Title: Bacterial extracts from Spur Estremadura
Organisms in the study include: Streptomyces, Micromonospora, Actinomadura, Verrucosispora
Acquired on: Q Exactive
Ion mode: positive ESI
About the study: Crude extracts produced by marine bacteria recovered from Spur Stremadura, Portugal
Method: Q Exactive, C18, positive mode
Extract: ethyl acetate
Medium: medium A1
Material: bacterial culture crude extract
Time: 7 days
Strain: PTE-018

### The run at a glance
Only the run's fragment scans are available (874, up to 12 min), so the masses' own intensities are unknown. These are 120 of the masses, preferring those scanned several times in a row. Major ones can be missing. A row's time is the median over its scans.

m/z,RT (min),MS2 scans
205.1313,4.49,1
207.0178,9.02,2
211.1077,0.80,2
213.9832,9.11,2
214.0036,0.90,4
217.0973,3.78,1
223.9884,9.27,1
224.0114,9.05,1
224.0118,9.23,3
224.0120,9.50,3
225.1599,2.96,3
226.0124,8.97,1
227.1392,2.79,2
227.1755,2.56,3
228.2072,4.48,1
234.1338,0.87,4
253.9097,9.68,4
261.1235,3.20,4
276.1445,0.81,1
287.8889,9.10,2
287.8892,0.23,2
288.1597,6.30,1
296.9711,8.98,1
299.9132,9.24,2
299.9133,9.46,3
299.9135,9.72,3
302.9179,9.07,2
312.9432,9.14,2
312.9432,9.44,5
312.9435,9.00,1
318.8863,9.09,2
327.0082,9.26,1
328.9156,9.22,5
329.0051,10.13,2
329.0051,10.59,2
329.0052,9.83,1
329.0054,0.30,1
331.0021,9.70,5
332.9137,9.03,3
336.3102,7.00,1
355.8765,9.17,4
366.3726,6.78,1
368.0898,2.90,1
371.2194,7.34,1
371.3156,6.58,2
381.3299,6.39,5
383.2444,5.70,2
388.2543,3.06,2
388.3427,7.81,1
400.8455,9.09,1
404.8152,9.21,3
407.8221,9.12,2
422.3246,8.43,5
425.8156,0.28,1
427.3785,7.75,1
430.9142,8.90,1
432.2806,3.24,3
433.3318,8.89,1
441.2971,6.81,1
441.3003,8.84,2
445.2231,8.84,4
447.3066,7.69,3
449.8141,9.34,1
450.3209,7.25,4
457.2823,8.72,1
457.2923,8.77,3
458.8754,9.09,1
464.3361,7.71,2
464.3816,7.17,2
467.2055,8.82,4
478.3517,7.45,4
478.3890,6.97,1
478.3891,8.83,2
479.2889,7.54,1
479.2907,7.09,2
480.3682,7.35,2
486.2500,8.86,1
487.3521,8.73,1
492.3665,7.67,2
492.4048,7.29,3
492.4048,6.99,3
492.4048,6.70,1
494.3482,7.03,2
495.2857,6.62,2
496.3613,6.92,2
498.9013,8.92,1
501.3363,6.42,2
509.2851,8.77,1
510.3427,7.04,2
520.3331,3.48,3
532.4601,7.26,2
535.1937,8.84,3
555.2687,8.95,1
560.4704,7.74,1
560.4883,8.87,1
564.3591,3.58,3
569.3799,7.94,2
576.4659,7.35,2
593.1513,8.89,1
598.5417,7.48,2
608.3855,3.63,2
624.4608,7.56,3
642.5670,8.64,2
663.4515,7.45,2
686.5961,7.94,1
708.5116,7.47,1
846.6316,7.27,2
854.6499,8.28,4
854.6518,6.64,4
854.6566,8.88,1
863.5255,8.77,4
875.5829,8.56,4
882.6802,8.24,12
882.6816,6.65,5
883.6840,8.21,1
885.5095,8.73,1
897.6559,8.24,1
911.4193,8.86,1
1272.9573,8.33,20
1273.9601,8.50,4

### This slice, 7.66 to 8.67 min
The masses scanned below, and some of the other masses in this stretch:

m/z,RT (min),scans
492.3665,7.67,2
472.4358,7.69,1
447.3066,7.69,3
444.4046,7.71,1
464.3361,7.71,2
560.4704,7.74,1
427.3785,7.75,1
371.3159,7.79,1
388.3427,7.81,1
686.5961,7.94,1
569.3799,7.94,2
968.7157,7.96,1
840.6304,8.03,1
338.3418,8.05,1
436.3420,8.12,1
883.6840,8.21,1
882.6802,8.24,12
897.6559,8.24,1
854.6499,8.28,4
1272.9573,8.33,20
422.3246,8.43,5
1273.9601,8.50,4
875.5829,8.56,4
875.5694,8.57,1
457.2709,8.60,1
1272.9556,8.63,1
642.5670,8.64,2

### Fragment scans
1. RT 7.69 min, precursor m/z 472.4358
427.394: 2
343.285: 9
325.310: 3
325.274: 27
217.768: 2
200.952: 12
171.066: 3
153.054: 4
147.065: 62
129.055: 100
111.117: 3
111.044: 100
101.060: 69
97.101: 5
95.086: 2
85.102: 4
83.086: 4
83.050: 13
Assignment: [M+NH4]+ of C28H54O4; a weak lead is 4-dodecanoyloxybutyl dodecanoate, CCCCCCCCCCCC(=O)OCCCCOC(=O)CCCCCCCCCCC or something close to it. (p = 0.52). Class: Fatty Acyls.
Assigned peaks:
- 83.050 = C5H7O+
- 85.102 = C6H13+
- 97.101 = C7H13+
- 101.060 = C5H9O2+
- 111.044 = C6H7O2+
- 129.055 = C6H9O3+
- 147.065 = C6H11O4+
- 343.285 = C20H39O4+

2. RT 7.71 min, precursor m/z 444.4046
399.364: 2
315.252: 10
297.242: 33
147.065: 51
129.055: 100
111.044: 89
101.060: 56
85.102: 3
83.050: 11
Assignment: [M+NH4]+ of C26H50O4; a weak lead is Dioctyl sebacate, CCCCCCCCOC(=O)CCCCCCCCC(=O)OCCCCCCCC or something close to it. (p = 0.51). Class: Fatty Acyls.
Assigned peaks:
- 83.050 = C5H7O+
- 101.060 = C5H9O2+
- 111.044 = C6H7O2+
- 129.055 = C6H9O3+
- 147.065 = C6H11O4+

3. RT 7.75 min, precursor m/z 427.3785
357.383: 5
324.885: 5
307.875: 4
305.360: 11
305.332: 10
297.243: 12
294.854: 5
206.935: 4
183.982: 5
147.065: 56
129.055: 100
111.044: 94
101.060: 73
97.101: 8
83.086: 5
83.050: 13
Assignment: Elutes with scan 2, and the two masses fit one molecule, C26H50O4, as [M+NH4]+ there and [M+H]+ here. That would make the ion C26H51O4+.
Assigned peaks:
- 83.050 = C5H7O+
- 83.086 = C6H11+
- 97.101 = C7H13+
- 101.060 = C5H9O2+
- 111.044 = C6H7O2+
- 129.055 = C6H9O3+
- 147.065 = C6H11O4+
- 297.243 = C18H33O3+
Structure candidates for C26H50O4 [M+H]+, most likely first:
- bis(8-methylnonyl) hexanedioate, CC(C)CCCCCCCOC(=O)CCCCC(=O)OCCCCCCCC(C)C 0.21
- didecyl hexanedioate, CCCCCCCCCCOC(=O)CCCCC(=O)OCCCCCCCCCC 0.08
- bis(5-methyl-2-propan-2-ylhexyl) hexanedioate, CC(C)CCC(COC(=O)CCCCC(=O)OCC(CCC(C)C)C(C)C)C(C)C 0.03
- none of these 0.68

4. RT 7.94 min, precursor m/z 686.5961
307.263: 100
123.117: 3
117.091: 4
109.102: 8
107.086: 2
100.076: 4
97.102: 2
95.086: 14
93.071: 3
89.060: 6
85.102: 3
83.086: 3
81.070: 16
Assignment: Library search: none. Formula: undetermined. Small ions: 109.102 C8H13+, 95.086 C7H11+, 89.060 C4H9O2+, 81.070 C6H9+.

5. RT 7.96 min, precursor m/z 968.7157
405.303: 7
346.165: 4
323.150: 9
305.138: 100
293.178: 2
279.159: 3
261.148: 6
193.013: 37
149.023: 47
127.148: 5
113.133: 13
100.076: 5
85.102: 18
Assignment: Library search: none. Formula: undetermined. Small ions: 149.023 C8H5O3+, 113.133 C8H17+, 85.102 C6H13+. Possible markers: 149.023 (phthalate).

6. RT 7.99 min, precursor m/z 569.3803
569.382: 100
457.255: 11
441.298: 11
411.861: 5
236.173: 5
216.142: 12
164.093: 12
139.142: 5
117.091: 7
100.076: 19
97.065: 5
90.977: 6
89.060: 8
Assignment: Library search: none. Formula: undetermined. Small ions: 164.093 C7H10N5+, 117.091 C6H13O2+, 100.076 C5H10NO+, 97.065 C6H9O+, 89.060 C4H9O2+. Possible markers: 89.060 (polyethylene glycol unit).

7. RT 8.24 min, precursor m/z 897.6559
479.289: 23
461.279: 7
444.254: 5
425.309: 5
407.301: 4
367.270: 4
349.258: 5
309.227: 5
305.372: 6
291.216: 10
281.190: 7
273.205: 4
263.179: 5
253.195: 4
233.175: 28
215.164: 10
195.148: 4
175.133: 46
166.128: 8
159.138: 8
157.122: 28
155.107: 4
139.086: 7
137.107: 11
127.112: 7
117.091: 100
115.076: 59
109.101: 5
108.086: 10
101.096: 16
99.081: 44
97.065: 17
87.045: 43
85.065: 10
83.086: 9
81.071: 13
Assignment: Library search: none. Formula: undetermined. Small ions: 157.122 C9H17O2+, 127.112 C8H15O+, 117.091 C6H13O2+, 115.076 C6H11O2+, 101.096 C6H13O+, 99.081 C6H11O+, 97.065 C6H9O+, 87.045 C4H7O2+, 85.065 C5H9O+, 83.086 C6H11+, 81.071 C6H9+.

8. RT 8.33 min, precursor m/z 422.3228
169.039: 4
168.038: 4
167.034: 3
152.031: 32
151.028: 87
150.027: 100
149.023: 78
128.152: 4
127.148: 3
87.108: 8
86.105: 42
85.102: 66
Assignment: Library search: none. Formula: undetermined. Small ions: 149.023 C8H5O3+, 85.102 C6H13+. Possible markers: 149.023 (phthalate).

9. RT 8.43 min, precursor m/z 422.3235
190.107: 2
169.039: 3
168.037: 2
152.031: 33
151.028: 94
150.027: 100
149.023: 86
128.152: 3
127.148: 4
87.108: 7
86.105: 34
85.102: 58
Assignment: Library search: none. Formula: undetermined. Small ions: 149.023 C8H5O3+, 85.102 C6H13+. Possible markers: 149.023 (phthalate).

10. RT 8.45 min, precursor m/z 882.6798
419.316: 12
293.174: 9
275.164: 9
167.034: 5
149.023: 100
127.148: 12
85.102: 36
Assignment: Ion formula probably C54H92NO8+. Another ion of the same compound would help confirm this. (p = 0.67).
Assigned peaks:
- 85.102 = C6H13+
- 127.148 = C9H19+
- 149.023 = C8H5O3+
- 167.034 = C8H7O4+
- 275.164 = C17H23O3+
- 419.316 = C26H43O4+

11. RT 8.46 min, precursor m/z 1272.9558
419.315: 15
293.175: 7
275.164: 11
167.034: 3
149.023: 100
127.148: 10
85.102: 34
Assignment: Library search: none. Formula: undetermined. Small ions: 149.023 C8H5O3+, 127.148 C9H19+, 85.102 C6H13+. Possible markers: 149.023 (phthalate).

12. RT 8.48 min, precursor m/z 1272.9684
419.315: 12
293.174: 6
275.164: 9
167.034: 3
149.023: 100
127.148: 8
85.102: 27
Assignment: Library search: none. Formula: undetermined. Small ions: 149.023 C8H5O3+, 127.148 C9H19+, 85.102 C6H13+. Possible markers: 149.023 (phthalate).

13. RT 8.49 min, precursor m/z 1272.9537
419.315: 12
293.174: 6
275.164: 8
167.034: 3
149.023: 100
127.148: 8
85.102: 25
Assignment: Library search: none. Formula: undetermined. Small ions: 149.023 C8H5O3+, 127.148 C9H19+, 85.102 C6H13+. Possible markers: 149.023 (phthalate).

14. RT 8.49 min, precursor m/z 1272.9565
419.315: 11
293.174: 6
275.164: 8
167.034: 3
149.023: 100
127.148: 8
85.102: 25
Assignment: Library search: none. Formula: undetermined. Small ions: 149.023 C8H5O3+, 127.148 C9H19+, 85.102 C6H13+. Possible markers: 149.023 (phthalate).

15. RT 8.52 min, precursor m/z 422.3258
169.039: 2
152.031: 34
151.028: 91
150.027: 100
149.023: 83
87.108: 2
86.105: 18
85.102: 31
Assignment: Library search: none. Formula: undetermined. Small ions: 149.023 C8H5O3+, 85.102 C6H13+. Possible markers: 149.023 (phthalate).

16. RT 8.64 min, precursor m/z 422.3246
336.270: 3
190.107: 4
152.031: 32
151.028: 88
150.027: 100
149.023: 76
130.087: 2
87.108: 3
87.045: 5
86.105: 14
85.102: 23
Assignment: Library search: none. Formula: undetermined. Small ions: 149.023 C8H5O3+, 85.102 C6H13+. Possible markers: 149.023 (phthalate).

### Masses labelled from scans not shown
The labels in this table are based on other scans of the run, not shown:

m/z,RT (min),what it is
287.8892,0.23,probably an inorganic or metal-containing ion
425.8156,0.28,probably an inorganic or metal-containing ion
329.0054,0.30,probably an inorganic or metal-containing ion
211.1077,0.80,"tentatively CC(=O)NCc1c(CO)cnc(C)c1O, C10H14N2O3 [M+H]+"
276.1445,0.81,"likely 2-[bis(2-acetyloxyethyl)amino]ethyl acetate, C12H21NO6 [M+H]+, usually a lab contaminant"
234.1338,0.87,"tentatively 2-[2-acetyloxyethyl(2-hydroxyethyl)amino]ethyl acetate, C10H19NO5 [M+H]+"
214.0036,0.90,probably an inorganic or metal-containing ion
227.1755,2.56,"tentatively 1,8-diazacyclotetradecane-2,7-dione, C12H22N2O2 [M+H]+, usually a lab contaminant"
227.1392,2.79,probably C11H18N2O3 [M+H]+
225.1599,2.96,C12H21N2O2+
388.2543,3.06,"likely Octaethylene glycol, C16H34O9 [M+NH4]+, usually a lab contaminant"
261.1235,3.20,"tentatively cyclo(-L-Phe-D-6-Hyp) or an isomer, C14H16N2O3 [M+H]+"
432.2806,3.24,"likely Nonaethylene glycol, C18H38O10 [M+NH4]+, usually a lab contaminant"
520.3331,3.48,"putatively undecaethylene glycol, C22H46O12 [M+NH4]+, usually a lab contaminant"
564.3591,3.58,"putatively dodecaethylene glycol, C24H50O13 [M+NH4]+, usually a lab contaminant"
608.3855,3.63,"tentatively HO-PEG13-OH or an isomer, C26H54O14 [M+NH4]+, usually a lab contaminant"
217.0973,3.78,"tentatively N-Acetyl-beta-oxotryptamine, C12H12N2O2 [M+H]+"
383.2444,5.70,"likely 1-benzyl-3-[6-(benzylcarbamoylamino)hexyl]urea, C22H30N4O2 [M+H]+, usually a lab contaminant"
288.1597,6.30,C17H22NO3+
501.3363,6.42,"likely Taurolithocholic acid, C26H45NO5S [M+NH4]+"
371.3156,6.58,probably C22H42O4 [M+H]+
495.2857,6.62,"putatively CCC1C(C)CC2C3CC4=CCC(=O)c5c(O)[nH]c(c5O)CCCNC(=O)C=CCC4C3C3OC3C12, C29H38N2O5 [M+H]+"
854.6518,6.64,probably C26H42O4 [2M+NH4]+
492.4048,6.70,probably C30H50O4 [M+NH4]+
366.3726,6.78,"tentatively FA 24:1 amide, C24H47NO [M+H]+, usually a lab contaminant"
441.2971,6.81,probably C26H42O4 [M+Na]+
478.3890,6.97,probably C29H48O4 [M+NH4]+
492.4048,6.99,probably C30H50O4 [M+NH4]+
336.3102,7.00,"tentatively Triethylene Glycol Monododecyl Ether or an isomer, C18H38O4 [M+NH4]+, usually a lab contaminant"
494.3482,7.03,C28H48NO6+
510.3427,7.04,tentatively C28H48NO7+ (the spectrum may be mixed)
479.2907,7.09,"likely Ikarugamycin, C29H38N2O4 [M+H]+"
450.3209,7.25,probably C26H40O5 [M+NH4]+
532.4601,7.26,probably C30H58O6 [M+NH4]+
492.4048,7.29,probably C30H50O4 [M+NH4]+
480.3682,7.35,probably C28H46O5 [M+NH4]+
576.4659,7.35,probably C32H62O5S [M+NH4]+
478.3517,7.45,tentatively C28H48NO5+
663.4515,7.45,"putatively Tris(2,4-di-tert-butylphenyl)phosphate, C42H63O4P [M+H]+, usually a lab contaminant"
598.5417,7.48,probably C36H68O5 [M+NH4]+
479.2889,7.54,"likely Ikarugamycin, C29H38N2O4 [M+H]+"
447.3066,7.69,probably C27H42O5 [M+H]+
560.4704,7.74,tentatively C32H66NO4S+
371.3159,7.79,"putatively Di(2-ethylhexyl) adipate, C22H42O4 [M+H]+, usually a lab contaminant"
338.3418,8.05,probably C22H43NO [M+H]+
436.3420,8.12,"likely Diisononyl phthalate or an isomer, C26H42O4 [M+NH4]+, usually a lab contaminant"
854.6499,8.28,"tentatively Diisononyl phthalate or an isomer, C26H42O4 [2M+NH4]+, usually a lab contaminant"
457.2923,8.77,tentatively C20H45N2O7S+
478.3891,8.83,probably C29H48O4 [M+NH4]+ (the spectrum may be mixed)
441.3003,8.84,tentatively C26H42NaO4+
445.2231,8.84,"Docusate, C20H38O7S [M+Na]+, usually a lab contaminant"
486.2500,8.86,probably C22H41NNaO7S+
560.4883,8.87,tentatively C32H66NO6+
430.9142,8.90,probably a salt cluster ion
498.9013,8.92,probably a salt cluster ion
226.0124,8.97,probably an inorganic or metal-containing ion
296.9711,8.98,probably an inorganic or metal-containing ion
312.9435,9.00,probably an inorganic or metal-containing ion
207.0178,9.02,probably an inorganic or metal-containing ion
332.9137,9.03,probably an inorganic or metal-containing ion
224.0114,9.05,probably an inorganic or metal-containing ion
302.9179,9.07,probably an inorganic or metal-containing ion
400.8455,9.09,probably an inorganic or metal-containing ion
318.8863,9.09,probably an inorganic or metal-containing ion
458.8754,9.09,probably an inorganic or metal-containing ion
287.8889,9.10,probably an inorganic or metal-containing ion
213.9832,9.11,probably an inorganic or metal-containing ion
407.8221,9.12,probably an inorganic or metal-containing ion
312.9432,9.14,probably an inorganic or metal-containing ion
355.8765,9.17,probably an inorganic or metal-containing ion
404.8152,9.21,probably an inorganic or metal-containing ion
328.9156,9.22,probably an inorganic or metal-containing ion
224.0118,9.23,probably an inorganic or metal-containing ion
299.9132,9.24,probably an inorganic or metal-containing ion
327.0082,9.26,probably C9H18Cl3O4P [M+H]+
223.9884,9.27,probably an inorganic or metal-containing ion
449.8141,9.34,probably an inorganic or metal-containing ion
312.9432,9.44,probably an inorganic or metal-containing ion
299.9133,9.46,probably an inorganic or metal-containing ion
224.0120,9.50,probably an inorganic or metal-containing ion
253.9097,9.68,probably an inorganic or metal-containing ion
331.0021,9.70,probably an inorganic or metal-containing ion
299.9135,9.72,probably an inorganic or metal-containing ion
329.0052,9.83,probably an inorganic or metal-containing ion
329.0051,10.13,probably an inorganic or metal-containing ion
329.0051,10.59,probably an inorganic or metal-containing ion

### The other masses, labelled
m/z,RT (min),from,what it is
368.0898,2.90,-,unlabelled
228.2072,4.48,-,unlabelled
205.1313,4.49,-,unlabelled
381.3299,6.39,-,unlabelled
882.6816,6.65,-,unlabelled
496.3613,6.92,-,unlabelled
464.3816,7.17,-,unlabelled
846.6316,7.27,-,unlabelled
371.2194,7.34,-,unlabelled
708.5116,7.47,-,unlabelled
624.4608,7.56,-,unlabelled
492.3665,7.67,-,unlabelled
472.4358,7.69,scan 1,"tentatively 4-dodecanoyloxybutyl dodecanoate or an isomer, C28H54O4 [M+NH4]+, usually a lab contaminant"
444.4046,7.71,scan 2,"tentatively Dioctyl sebacate or an isomer, C26H50O4 [M+NH4]+, usually a lab contaminant"
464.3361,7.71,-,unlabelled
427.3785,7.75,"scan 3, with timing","probably [M+H]+ of the molecule that gives 444.4046 (tentatively Dioctyl sebacate or an isomer), usually a lab contaminant"
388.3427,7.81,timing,"probably [M+NH4]+ of the molecule that gives 371.3159 (putatively Di(2-ethylhexyl) adipate), usually a lab contaminant"
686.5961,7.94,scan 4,unlabelled
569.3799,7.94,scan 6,unlabelled
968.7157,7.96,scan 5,unlabelled
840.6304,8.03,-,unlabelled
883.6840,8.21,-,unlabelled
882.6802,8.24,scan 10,tentatively C54H92NO8+
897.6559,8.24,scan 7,unlabelled
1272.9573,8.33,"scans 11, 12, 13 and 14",unlabelled
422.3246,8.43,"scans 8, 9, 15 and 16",unlabelled
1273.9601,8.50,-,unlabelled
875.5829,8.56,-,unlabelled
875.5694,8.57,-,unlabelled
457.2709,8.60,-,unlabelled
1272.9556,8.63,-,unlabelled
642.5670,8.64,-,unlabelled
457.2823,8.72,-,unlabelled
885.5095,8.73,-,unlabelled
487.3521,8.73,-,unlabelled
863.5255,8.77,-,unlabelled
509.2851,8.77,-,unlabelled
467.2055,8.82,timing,"probably [M+2Na-H]+ of the molecule that gives 445.2231 (Docusate), usually a lab contaminant"
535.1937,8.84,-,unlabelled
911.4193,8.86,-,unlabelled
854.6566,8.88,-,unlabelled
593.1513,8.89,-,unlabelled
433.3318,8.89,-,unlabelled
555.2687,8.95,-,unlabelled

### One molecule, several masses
- At 7.71 min, 2 masses probably come from one molecule, tentatively Dioctyl sebacate or an isomer (C26H50O4), usually a lab contaminant: 444.4046 [M+NH4]+ and 427.3785 [M+H]+.
- At 7.79 min, 2 masses probably come from one molecule, putatively Di(2-ethylhexyl) adipate (C22H42O4), usually a lab contaminant: 371.3159 [M+H]+ and 388.3427 [M+NH4]+.
- At 8.84 min, 2 masses probably come from one molecule, Docusate (C20H38O7S), usually a lab contaminant: 445.2231 [M+Na]+ and 467.2055 [M+2Na-H]+.